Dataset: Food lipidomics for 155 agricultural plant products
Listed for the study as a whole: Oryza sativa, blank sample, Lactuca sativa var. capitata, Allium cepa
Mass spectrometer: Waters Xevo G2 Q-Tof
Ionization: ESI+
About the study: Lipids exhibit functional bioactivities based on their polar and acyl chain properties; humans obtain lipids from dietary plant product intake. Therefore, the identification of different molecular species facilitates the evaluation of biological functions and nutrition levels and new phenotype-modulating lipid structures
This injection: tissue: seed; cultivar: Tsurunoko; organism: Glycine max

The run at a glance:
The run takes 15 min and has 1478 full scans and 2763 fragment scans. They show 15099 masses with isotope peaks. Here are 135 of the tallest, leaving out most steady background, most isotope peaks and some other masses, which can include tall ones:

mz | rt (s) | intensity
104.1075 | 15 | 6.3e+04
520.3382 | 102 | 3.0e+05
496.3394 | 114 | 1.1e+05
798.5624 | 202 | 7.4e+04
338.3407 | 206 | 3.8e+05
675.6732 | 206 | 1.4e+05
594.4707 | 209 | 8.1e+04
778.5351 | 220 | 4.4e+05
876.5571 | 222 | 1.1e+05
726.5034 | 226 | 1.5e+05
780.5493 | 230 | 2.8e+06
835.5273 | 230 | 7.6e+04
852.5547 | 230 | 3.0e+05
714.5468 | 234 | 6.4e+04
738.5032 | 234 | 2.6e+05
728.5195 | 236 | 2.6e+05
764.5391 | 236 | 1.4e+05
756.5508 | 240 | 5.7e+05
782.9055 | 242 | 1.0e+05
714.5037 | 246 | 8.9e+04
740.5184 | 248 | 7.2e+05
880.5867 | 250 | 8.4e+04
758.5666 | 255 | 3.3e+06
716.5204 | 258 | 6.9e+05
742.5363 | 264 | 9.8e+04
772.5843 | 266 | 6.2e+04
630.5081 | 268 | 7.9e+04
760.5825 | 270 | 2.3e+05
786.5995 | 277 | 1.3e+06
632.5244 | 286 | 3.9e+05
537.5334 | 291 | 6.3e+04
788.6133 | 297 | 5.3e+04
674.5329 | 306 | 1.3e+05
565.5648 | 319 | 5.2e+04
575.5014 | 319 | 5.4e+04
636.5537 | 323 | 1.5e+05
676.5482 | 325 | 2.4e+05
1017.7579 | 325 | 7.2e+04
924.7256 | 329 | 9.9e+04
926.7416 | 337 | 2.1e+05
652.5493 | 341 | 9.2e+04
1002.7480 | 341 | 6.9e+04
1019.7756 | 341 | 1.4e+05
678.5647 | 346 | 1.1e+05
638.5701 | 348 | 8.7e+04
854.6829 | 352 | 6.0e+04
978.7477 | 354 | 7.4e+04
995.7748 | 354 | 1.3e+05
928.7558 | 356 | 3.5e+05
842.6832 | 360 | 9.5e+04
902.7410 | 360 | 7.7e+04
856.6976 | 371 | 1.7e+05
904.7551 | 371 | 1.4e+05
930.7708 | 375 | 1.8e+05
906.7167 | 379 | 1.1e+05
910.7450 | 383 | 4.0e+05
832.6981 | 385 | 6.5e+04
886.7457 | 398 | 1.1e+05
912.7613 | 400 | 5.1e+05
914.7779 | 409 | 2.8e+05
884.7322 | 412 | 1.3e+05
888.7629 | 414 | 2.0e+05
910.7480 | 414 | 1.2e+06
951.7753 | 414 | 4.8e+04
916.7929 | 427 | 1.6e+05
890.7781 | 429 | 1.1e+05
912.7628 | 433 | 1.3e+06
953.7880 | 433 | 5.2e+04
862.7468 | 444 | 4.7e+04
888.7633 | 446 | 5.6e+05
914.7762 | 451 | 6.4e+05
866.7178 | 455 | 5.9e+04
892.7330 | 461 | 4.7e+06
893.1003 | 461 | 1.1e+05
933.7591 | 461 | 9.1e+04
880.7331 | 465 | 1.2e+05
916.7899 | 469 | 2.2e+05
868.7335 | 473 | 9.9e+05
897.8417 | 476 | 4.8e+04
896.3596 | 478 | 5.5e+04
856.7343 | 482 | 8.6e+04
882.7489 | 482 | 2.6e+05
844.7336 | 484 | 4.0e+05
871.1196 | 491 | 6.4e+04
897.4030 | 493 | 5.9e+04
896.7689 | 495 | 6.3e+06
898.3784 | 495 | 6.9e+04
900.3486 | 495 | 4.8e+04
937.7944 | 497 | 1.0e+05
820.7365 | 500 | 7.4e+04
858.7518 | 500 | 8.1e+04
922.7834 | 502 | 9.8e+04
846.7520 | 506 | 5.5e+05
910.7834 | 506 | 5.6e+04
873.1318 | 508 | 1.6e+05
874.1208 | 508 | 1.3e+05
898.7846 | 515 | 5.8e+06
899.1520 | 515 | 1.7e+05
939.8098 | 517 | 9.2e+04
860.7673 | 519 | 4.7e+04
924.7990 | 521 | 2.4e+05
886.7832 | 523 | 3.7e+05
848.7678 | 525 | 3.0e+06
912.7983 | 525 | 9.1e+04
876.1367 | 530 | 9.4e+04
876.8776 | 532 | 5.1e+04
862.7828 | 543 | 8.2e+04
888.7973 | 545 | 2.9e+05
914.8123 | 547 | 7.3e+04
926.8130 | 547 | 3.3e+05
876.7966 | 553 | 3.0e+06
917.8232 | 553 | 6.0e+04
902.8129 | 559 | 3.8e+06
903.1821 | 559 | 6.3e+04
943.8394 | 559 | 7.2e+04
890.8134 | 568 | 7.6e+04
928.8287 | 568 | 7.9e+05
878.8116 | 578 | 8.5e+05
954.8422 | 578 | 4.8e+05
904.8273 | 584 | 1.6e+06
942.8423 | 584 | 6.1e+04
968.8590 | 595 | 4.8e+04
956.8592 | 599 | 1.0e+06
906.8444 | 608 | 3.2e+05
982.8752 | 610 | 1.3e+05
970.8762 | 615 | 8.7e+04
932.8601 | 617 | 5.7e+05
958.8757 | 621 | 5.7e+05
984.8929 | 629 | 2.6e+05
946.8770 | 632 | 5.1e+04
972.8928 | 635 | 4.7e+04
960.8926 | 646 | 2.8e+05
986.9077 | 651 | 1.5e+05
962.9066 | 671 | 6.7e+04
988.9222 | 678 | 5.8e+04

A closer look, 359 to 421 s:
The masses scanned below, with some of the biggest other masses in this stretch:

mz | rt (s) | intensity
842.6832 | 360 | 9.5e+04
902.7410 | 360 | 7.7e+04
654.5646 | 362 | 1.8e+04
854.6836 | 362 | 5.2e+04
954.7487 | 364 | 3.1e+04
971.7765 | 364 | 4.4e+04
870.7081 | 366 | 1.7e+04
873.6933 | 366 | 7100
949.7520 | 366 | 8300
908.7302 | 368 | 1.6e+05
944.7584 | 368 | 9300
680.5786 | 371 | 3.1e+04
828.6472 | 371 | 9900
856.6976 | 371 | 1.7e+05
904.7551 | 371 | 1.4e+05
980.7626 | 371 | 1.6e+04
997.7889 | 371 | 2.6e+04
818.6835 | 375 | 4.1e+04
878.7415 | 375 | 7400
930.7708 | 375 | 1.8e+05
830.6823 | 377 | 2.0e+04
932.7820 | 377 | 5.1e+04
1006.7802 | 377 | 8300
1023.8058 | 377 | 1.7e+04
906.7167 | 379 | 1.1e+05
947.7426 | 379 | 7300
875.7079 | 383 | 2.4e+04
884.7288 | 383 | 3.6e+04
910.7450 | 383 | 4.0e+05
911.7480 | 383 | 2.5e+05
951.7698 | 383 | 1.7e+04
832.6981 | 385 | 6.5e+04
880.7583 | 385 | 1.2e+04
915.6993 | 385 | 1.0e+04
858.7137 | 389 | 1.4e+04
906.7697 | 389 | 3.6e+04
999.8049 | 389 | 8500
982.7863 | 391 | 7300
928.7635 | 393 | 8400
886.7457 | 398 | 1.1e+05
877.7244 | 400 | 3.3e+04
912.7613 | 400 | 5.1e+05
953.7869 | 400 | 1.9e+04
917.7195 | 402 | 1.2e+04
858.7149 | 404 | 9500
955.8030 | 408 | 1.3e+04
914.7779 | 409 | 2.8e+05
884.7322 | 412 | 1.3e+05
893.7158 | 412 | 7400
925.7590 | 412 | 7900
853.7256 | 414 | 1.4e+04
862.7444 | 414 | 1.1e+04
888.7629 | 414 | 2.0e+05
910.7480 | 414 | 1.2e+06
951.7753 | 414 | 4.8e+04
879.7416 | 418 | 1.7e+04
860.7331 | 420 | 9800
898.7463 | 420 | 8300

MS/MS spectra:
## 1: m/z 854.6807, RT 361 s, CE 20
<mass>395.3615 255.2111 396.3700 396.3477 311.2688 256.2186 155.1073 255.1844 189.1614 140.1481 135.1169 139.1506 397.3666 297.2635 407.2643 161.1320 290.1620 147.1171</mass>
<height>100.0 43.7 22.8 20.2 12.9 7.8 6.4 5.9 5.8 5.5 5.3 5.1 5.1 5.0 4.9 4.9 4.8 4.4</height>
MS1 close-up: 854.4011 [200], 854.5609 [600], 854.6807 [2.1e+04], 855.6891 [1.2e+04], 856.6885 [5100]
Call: The ion is C53H92NO7+. Some main peaks are unassigned, so the spectrum may be mixed.

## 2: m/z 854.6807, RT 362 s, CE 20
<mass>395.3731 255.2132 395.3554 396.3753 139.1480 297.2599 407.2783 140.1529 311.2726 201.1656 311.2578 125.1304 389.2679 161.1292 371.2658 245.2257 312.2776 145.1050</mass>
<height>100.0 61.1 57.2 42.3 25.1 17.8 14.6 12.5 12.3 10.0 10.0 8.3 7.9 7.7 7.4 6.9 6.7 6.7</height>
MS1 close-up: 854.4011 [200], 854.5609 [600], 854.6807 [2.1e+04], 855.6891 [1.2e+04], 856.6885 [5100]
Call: Ion formula probably C53H92NO7+. Likely class: Steroids and steroid derivatives.
Annotated peaks:
  407.2783: C24H39O5+
  395.3554: C28H45N+•
  389.2679: C24H37O4+
  311.2726: C23H35+
  311.2578: C19H35O3+
  297.2599: C22H33+
  245.2257: C18H29+
  139.1480: C10H19+

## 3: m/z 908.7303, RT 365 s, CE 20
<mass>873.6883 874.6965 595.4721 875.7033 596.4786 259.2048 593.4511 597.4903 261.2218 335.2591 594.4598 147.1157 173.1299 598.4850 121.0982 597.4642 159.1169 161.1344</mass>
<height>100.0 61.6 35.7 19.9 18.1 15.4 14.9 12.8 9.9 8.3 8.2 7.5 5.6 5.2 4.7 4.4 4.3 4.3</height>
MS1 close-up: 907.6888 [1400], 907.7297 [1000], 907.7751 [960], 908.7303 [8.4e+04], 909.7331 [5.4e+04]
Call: Ion formula probably C57H98NO7+. A better scan would help confirm this.
Annotated peaks:
  875.7033: C56H93NO6+•
  874.6965: C56H92NO6+
  597.4903: C39H65O4+
  596.4786: C39H64O4+•
  595.4721: C39H63O4+
  335.2591: C21H35O3+
  261.2218: C18H29O+
  259.2048: C18H27O+
  159.1169: C12H15+
  147.1157: C11H15+

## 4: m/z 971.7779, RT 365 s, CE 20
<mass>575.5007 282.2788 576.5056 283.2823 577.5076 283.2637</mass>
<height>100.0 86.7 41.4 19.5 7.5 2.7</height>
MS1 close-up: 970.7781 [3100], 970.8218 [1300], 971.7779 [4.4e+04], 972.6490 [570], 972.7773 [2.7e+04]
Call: Likely formula C55H104NO9P ([M+NH4]+, ion C55H108N2O9P+). Likely class: Glycerophospholipids.
Annotated peaks:
  282.2788: C18H36NO+
Candidates for C55H104NO9P [M+NH4]+, with the chance of each:
  CCCCCC=CCC=CCCCCCCCC(=O)OCC(COP(=O)(O)OCCNC(=O)CCCCCCCCCCCCCCC)OC(=O)CCCCCCCCCCCCCCC 0.21
  CCCCCC=CCC=CCCCCCCCC(=O)OC(COC(=O)CCCCCCCCCCCCCCC)COP(=O)(O)OCCNC(=O)CCCCCCCCCCCCCCC 0.18
  other 0.61

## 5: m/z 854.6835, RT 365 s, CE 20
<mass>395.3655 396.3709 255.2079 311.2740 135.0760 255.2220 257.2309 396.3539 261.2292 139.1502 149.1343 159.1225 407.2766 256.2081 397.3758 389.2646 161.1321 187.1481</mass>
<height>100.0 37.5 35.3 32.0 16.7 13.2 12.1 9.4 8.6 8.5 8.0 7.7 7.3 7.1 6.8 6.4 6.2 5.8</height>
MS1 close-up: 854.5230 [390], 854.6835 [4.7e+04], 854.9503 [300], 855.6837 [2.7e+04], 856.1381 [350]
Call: Likely formula C53H88O7 ([M+NH4]+, ion C53H92NO7+). A better scan would help confirm this.
Annotated peaks:
  407.2766: C24H39O5+
  395.3655: C29H47+
  311.2740: C23H35+
  187.1481: C14H19+
  161.1321: C12H17+

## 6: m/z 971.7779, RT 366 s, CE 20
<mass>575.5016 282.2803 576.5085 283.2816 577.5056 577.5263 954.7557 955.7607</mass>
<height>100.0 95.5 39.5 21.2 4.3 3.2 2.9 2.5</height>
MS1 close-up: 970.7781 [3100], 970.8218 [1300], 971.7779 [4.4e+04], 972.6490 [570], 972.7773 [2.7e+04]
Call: Likely formula C55H104NO9P ([M+NH4]+, ion C55H108N2O9P+). Likely class: Glycerophospholipids.
Annotated peaks:
  576.5085: C33H71NO4P+
  282.2803: C18H36NO+
Candidates for C55H104NO9P [M+NH4]+, with the chance of each:
  CCCCCC=CCC=CCCCCCCCC(=O)OCC(COP(=O)(O)OCCNC(=O)CCCCCCCCCCCCCCC)OC(=O)CCCCCCCCCCCCCCC 0.21
  CCCCCC=CCC=CCCCCCCCC(=O)OC(COC(=O)CCCCCCCCCCCCCCC)COP(=O)(O)OCCNC(=O)CCCCCCCCCCCCCCC 0.18
  other 0.61

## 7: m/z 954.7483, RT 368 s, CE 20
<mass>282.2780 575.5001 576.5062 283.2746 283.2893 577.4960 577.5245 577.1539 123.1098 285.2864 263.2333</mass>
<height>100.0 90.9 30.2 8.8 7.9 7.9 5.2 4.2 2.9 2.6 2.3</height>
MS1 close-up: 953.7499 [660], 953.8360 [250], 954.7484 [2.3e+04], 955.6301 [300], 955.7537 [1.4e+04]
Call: Elutes with scan 4, and the two masses fit one molecule, C55H104NO9P, as [M+NH4]+ there and [M+H]+ here. The ion is then C55H105NO9P+.
Annotated peaks:
  577.4960: C33H70O5P+
  575.5001: C37H67O4+
  282.2780: C18H36NO+
Candidates for C55H104NO9P [M+H]+, with the chance of each:
  CCCCCC=CCC=CCCCCCCCC(=O)OC(COC(=O)CCCCCCCCCCCCCCC)COP(=O)(O)OCCNC(=O)CCCCCCCCCCCCCCC 0.12
  CCCCCC=CCC=CCCCCCCCC(=O)OCC(COP(=O)(O)OCCNC(=O)CCCCCCCCCCCCCCC)OC(=O)CCCCCCCCCCCCCCC 0.06
  other 0.82

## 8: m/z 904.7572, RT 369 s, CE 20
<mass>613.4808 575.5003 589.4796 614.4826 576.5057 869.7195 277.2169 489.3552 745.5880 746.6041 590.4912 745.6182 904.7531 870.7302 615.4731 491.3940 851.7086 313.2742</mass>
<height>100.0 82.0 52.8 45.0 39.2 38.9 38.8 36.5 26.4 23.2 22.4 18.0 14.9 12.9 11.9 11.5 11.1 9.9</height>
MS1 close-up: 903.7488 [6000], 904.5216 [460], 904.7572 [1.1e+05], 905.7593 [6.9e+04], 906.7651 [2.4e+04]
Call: The ion is C55H102NO8+. Likely class: Glycerolipids.
Annotated peaks:
  904.7531: precursor
  870.7302: C55H98O7+•
  869.7195: C55H97O7+
  851.7086: C55H95O6+
  746.6041: C46H82O7+•
  745.6182: C46H83NO6+•
  745.5880: C45H79NO7+•
  590.4912: C37H66O5+•
  589.4796: C37H65O5+
  575.5003: C37H67O4+
  491.3940: C27H55O7+
  313.2742: C19H37O3+
  277.2169: C18H29O2+

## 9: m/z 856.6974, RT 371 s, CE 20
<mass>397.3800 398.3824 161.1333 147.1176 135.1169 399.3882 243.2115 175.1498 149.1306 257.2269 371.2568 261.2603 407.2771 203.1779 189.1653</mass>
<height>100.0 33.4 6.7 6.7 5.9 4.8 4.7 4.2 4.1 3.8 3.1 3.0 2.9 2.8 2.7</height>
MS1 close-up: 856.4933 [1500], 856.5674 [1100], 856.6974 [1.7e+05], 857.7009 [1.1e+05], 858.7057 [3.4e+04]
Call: [M+NH4]+ of C53H90O7; a weak lead is CCCCCC=CCC=CCCCCCCCC(=O)OCC1OC(OC2CCC3(C)C(=CCC4C3CCC3(C)C(C(C)CCC(CC)C(C)C)CCC43)C2)C(O)C(O)C1O or something close to it. Likely class: Steroids and steroid derivatives.
Annotated peaks:
  397.3800: C29H49+
  243.2115: C18H27+
  161.1333: C12H17+
  147.1176: C11H15+
  135.1169: C10H15+

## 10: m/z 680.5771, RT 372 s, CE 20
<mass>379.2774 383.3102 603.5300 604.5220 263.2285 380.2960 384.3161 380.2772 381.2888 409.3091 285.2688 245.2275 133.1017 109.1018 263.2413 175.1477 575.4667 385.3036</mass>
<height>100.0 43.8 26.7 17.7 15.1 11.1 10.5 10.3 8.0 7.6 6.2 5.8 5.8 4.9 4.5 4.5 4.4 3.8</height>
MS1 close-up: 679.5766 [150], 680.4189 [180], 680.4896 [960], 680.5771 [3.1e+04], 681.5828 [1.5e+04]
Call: Ion formula probably C41H78NO6+. A better scan would help confirm this. Some main peaks are unassigned, so the spectrum may be mixed.

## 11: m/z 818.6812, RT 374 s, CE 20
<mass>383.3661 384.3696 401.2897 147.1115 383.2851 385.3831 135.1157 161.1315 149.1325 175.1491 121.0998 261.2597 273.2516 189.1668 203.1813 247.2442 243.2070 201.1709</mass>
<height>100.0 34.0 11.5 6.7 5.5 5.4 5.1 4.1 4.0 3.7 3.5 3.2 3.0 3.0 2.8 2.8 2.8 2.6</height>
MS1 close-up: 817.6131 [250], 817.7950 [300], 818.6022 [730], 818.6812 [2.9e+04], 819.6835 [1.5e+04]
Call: [M+NH4]+ of C50H88O7; a weak lead is CCCCCCCCCCCCCCCC(=O)OCC1OC(OC2CCC3(C)C(=CCC4C3CCC3(C)C(C(C)CCC(C)C(C)C)CCC43)C2)C(O)C(O)C1O or something close to it. Likely class: Steroids and steroid derivatives.
Annotated peaks:
  401.2897: C22H41O6+
  385.3831: C28H49+
  383.3661: C28H47+
  161.1315: C12H17+
  149.1325: C11H17+
  135.1157: C10H15+

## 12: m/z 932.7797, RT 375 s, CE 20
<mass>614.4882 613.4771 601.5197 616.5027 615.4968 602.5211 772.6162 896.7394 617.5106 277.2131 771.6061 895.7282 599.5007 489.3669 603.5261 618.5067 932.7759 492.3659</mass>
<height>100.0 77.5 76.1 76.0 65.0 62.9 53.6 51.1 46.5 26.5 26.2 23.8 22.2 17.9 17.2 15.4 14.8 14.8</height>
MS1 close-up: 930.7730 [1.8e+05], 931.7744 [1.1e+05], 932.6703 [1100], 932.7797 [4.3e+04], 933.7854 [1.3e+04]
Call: The ion is C57H104NO8+. Likely class: Glycerolipids. The selected precursor is its M+2 isotope peak.

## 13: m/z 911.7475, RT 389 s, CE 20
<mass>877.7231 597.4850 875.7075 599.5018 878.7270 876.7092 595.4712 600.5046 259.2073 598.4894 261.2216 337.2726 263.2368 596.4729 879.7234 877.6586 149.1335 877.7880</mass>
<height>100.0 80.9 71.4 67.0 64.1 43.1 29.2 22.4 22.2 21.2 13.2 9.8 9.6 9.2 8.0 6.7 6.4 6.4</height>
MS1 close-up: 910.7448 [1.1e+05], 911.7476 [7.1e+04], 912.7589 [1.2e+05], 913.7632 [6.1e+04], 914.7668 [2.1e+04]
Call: The ion is C57H100NO7+. Likely class: Glycerolipids. The selected precursor is its M+1 isotope peak.

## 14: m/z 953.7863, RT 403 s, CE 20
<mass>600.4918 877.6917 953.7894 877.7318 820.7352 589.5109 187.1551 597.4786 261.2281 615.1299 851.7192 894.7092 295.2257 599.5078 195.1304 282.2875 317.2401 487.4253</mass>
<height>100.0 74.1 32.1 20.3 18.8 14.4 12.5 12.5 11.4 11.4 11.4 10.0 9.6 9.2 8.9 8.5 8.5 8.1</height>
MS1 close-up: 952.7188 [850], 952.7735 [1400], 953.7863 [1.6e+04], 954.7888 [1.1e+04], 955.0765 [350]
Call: Ion formula probably C59H105N2O7+. This ion alone may not settle the call.
Annotated peaks:
  953.7894: precursor
  877.7318: C57H97O6+
  851.7192: C54H95N2O5+
  599.5078: C39H67O4+
  597.4786: C38H63NO4+•
  487.4253: C31H55N2O2+
  295.2257: C18H31O3+

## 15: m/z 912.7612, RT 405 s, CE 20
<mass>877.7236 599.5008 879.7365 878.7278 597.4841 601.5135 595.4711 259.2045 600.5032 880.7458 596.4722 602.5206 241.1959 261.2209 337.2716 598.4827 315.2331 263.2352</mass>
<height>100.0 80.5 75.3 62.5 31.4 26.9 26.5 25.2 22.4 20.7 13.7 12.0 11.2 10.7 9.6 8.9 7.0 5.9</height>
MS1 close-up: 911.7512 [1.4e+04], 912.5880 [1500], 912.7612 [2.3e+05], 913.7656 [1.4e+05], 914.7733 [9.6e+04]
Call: The ion is C57H102NO7+. Likely class: Glycerolipids.
Annotated peaks:
  879.7365: C56H97NO6+•
  878.7278: C56H96NO6+
  877.7236: C57H97O6+
  599.5008: C39H67O4+
  598.4827: C38H64NO4+
  597.4841: C39H65O4+
  595.4711: C39H63O4+
  337.2716: C21H37O3+
  315.2331: C21H31O2+
  263.2352: C18H31O+
  261.2209: C18H29O+
  259.2045: C18H27O+
  241.1959: C18H25+

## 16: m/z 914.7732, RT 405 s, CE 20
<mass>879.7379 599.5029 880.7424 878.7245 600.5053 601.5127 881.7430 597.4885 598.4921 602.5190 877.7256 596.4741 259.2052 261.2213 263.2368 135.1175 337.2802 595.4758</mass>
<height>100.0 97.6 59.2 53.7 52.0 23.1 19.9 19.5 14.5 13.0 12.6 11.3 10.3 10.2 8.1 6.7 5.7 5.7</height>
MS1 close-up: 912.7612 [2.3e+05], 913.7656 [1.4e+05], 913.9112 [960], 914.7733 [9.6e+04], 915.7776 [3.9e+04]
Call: The ion is C57H104NO7+. Likely class: Glycerolipids.
Annotated peaks:
  880.7424: C56H98NO6+
  879.7379: C57H99O6+
  599.5029: C39H67O4+
  598.4921: C39H66O4+•
  597.4885: C39H65O4+
  263.2368: C18H31O+
  261.2213: C18H29O+
  259.2052: C18H27O+
  135.1175: C10H15+

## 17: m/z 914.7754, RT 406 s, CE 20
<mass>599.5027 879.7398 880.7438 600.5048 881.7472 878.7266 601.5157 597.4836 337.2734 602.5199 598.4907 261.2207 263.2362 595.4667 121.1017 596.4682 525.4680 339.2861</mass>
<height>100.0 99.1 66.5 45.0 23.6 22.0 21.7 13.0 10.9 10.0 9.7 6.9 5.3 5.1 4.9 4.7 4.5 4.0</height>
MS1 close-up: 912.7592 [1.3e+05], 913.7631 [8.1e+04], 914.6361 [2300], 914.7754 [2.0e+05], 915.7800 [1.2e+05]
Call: The ion is C57H104NO7+. Likely class: Glycerolipids.
Annotated peaks:
  880.7438: C56H98NO6+
  879.7398: C57H99O6+
  601.5157: C39H69O4+
  599.5027: C39H67O4+
  597.4836: C39H65O4+
  525.4680: C36H61O2+
  337.2734: C21H37O3+
  263.2362: C18H31O+
  261.2207: C18H29O+
  121.1017: C9H13+

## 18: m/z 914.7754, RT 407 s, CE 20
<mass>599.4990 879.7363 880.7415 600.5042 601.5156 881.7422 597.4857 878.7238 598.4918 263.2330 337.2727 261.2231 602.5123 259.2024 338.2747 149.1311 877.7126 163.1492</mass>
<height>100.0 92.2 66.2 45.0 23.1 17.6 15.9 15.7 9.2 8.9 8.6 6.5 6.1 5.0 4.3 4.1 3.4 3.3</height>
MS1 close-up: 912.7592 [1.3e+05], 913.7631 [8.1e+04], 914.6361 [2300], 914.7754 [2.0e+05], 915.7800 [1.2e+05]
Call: The ion is C57H104NO7+. Likely class: Glycerolipids.
Annotated peaks:
  880.7415: C56H98NO6+
  602.5123: C38H68NO4+
  601.5156: C39H69O4+
  599.4990: C39H67O4+
  597.4857: C39H65O4+
  337.2727: C21H37O3+
  261.2231: C18H29O+

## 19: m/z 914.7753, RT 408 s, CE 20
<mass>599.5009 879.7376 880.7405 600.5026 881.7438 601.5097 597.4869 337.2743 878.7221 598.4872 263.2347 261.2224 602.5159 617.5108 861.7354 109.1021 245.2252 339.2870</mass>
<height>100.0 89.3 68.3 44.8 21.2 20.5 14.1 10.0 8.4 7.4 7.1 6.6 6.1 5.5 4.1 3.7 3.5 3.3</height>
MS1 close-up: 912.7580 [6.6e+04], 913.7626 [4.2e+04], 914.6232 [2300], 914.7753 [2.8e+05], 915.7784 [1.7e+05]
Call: The ion is C57H104NO7+. Likely class: Glycerolipids.
Annotated peaks:
  880.7405: C56H98NO6+
  879.7376: C57H99O6+
  861.7354: C57H97O5+
  617.5108: C39H69O5+
  601.5097: C38H67NO4+•
  599.5009: C39H67O4+
  598.4872: C38H64NO4+
  597.4869: C39H65O4+
  337.2743: C21H37O3+
  261.2224: C18H29O+

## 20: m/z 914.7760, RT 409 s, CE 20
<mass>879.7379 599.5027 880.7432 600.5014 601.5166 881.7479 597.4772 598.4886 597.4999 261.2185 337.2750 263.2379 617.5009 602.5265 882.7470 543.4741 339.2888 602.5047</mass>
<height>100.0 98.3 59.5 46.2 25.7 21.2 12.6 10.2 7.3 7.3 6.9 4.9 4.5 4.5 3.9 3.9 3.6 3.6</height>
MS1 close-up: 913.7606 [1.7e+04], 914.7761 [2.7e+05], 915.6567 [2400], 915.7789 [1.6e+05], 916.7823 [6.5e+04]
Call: The ion is C57H104NO7+. Likely class: Glycerolipids.
Annotated peaks:
  880.7432: C56H98NO6+
  879.7379: C57H99O6+
  601.5166: C39H69O4+
  600.5014: C38H66NO4+
  599.5027: C39H67O4+
  597.4772: C38H63NO4+•
  337.2750: C21H37O3+
  263.2379: C18H31O+

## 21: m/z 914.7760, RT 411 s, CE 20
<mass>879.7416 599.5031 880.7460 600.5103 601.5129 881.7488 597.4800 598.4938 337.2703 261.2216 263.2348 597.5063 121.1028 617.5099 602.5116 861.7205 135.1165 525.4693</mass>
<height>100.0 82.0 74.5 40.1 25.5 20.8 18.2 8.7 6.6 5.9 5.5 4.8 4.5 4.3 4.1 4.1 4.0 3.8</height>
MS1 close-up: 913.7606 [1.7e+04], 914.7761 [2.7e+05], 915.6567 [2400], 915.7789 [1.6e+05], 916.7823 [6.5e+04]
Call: The ion is C57H104NO7+. Likely class: Glycerolipids.
Annotated peaks:
  880.7460: C57H100O6+•
  879.7416: C57H99O6+
  617.5099: C39H69O5+
  600.5103: C39H68O4+•
  599.5031: C39H67O4+
  597.5063: C36H69O6+
  261.2216: C18H29O+

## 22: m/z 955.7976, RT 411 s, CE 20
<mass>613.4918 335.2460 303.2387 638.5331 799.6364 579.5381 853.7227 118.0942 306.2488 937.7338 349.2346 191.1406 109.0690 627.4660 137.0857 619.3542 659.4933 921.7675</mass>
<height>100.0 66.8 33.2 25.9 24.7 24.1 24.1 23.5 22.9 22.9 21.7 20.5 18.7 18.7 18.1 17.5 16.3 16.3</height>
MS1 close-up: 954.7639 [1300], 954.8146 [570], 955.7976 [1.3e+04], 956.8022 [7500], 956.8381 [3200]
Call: The ion is C59H107N2O7+. This ion alone may not settle the call.
Annotated peaks:
  921.7675: C58H101N2O6+
  799.6364: C49H85NO7+•
  638.5331: C38H72NO6+
  627.4660: C39H63O6+
  613.4918: C38H65N2O4+
  349.2346: C16H33N2O6+

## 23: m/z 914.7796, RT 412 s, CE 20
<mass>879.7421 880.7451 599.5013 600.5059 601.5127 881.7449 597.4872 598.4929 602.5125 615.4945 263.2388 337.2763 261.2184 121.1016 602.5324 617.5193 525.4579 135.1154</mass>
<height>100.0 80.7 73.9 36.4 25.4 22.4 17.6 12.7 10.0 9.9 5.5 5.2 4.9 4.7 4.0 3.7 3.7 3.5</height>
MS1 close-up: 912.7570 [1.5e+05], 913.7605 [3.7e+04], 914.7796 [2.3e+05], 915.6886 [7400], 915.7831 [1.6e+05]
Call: The ion is C57H104NO7+. Likely class: Glycerolipids.
Annotated peaks:
  880.7451: C56H98NO6+
  879.7421: C57H99O6+
  615.4945: C39H67O5+
  602.5324: C35H72NO6+
  599.5013: C39H67O4+
  598.4929: C39H66O4+•
  597.4872: C39H65O4+
  263.2388: C18H31O+
  121.1016: C9H13+

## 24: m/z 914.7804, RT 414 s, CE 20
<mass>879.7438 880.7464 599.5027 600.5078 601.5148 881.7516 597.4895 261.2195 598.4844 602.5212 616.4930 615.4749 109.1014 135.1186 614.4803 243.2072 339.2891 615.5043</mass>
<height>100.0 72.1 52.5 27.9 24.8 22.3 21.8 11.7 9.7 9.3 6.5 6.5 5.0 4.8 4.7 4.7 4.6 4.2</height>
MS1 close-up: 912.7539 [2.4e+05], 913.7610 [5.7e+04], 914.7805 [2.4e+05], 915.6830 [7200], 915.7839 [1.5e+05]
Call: The ion is C57H104NO7+. Likely class: Glycerolipids.
Annotated peaks:
  880.7464: C57H100O6+•
  879.7438: C57H99O6+
  616.4930: C38H66NO5+
  614.4803: C38H64NO5+
  601.5148: C39H69O4+
  600.5078: C39H68O4+•
  599.5027: C39H67O4+
  598.4844: C38H64NO4+
  597.4895: C39H65O4+
  339.2891: C21H39O3+
  261.2195: C18H29O+
  109.1014: C8H13+

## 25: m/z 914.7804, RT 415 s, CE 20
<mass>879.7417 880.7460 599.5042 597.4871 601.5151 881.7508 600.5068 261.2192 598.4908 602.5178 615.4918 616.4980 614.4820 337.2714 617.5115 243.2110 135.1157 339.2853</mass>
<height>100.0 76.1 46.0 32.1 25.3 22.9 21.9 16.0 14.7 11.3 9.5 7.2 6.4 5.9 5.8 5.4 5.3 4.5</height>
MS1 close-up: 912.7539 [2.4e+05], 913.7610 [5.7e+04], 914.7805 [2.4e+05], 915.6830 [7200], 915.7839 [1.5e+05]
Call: The ion is C57H104NO7+. Likely class: Glycerolipids.
Annotated peaks:
  880.7460: C57H100O6+•
  879.7417: C57H99O6+
  617.5115: C39H69O5+
  616.4980: C38H66NO5+
  614.4820: C38H64NO5+
  601.5151: C39H69O4+
  599.5042: C39H67O4+
  597.4871: C39H65O4+
  337.2714: C21H37O3+
  243.2110: C18H27+
  135.1157: C10H15+

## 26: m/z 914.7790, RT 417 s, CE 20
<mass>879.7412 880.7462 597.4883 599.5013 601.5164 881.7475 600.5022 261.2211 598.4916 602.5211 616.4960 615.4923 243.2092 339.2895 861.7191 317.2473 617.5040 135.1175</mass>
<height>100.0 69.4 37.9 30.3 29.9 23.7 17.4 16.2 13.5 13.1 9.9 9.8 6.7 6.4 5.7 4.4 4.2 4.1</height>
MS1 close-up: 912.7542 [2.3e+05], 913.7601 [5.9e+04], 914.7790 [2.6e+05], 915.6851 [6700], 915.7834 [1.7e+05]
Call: The ion is C57H104NO7+. Likely class: Glycerolipids. A better scan would help confirm this.
Annotated peaks:
  880.7462: C57H100O6+•
  879.7412: C57H99O6+
  616.4960: C38H66NO5+
  601.5164: C39H69O4+
  600.5022: C38H66NO4+
  599.5013: C39H67O4+
  597.4883: C39H65O4+
  339.2895: C21H39O3+
  317.2473: C21H33O2+
  261.2211: C18H29O+
  243.2092: C18H27+
  135.1175: C10H15+

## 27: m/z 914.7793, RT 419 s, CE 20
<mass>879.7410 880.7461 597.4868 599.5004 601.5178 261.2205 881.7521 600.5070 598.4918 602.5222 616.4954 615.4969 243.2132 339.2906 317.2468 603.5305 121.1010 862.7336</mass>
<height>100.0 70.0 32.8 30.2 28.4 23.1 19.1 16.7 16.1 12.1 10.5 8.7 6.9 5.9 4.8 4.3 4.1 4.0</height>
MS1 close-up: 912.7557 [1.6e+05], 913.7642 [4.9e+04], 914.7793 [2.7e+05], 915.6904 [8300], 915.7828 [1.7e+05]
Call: Ion formula probably C57H104NO7+.
Annotated peaks:
  880.7461: C57H100O6+•
  879.7410: C57H99O6+
  862.7336: C56H96NO5+
  616.4954: C38H66NO5+
  615.4969: C39H67O5+
  603.5305: C39H71O4+
  601.5178: C39H69O4+
  600.5070: C39H68O4+•
  599.5004: C39H67O4+
  597.4868: C39H65O4+
  339.2906: C21H39O3+
  317.2468: C21H33O2+
  261.2205: C18H29O+
  121.1010: C9H13+

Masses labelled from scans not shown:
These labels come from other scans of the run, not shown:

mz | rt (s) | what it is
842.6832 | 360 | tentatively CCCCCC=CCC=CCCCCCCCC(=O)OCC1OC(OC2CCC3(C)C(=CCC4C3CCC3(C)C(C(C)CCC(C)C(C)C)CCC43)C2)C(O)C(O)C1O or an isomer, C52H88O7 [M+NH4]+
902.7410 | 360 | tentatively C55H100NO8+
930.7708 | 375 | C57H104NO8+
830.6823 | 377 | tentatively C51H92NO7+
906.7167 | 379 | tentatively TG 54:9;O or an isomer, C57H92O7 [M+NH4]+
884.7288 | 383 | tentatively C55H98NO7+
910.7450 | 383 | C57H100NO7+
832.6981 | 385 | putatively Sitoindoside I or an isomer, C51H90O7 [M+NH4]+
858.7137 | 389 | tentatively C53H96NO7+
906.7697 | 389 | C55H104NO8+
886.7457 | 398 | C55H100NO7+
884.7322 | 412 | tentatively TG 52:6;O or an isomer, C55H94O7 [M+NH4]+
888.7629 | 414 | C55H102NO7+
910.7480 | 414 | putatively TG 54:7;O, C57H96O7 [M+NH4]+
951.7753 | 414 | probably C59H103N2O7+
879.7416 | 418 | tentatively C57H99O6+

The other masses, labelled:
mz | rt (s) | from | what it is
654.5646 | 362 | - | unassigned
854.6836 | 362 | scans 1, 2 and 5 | probably C53H88O7 [M+NH4]+
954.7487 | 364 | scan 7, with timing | probably [M+H]+ of the molecule that gives 971.7765 (C55H104NO9P)
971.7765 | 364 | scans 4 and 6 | probably C55H104NO9P [M+NH4]+
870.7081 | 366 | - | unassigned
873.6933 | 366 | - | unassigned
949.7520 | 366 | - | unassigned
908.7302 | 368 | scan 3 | tentatively C57H98NO7+
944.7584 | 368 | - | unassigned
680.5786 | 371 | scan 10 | tentatively C41H78NO6+ (the spectrum may be mixed)
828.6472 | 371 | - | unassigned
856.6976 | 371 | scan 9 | tentatively CCCCCC=CCC=CCCCCCCCC(=O)OCC1OC(OC2CCC3(C)C(=CCC4C3CCC3(C)C(C(C)CCC(CC)C(C)C)CCC43)C2)C(O)C(O)C1O or an isomer, C53H90O7 [M+NH4]+
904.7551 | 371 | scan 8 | C55H102NO8+
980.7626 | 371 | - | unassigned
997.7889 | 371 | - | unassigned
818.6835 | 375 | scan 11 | tentatively CCCCCCCCCCCCCCCC(=O)OCC1OC(OC2CCC3(C)C(=CCC4C3CCC3(C)C(C(C)CCC(C)C(C)C)CCC43)C2)C(O)C(O)C1O or an isomer, C50H88O7 [M+NH4]+
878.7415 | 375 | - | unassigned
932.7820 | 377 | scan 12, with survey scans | probably an isotope peak of 930.7708
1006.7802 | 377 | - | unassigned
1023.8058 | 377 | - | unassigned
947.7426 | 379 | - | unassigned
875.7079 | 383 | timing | probably [M+H-H2O]+ of the molecule that gives 910.7450 (C57H96O7)
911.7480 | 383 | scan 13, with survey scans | probably an isotope peak of 910.7450
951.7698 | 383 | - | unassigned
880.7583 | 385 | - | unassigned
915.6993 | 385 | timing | probably [M+Na]+ of the molecule that gives 910.7450 (C57H96O7)
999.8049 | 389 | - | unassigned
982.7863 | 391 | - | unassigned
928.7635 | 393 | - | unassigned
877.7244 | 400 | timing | probably [M+H-H2O]+ of the molecule that gives 912.7613 (C57H98O7)
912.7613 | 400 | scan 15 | C57H102NO7+, which with 917.7195 and 877.7244 fits [M+NH4]+ of C57H98O7
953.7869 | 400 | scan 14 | tentatively C59H105N2O7+
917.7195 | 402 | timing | probably [M+Na]+ of the molecule that gives 912.7613 (C57H98O7)
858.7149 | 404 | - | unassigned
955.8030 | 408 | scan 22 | probably C59H107N2O7+
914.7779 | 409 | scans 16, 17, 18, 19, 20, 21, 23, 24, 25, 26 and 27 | C57H104NO7+
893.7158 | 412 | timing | probably [M+H]+ of the molecule that gives 910.7480 (putatively TG 54:7;O)
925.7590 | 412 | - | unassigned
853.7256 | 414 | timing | probably [M+H-H2O]+ of the molecule that gives 888.7629 (C55H98O7)
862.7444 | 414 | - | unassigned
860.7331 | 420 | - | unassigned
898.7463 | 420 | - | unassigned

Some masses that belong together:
- At 364 s, 2 masses probably come from one molecule, C55H104NO9P: 971.7765 [M+NH4]+ and 954.7487 [M+H]+.
- At 383 s, 3 masses probably come from one molecule, C57H96O7: 910.7450 [M+NH4]+, 915.6993 [M+Na]+ and 875.7079 [M+H-H2O]+.
- At 400 s, 3 masses probably come from one molecule, C57H98O7: 912.7613 [M+NH4]+, 917.7195 [M+Na]+ and 877.7244 [M+H-H2O]+.
- At 414 s, 2 masses probably come from one molecule, putatively TG 54:7;O (C57H96O7): 910.7480 [M+NH4]+ and 893.7158 [M+H]+.
- At 414 s, 2 masses probably come from one molecule, C55H98O7: 888.7629 [M+NH4]+ and 853.7256 [M+H-H2O]+.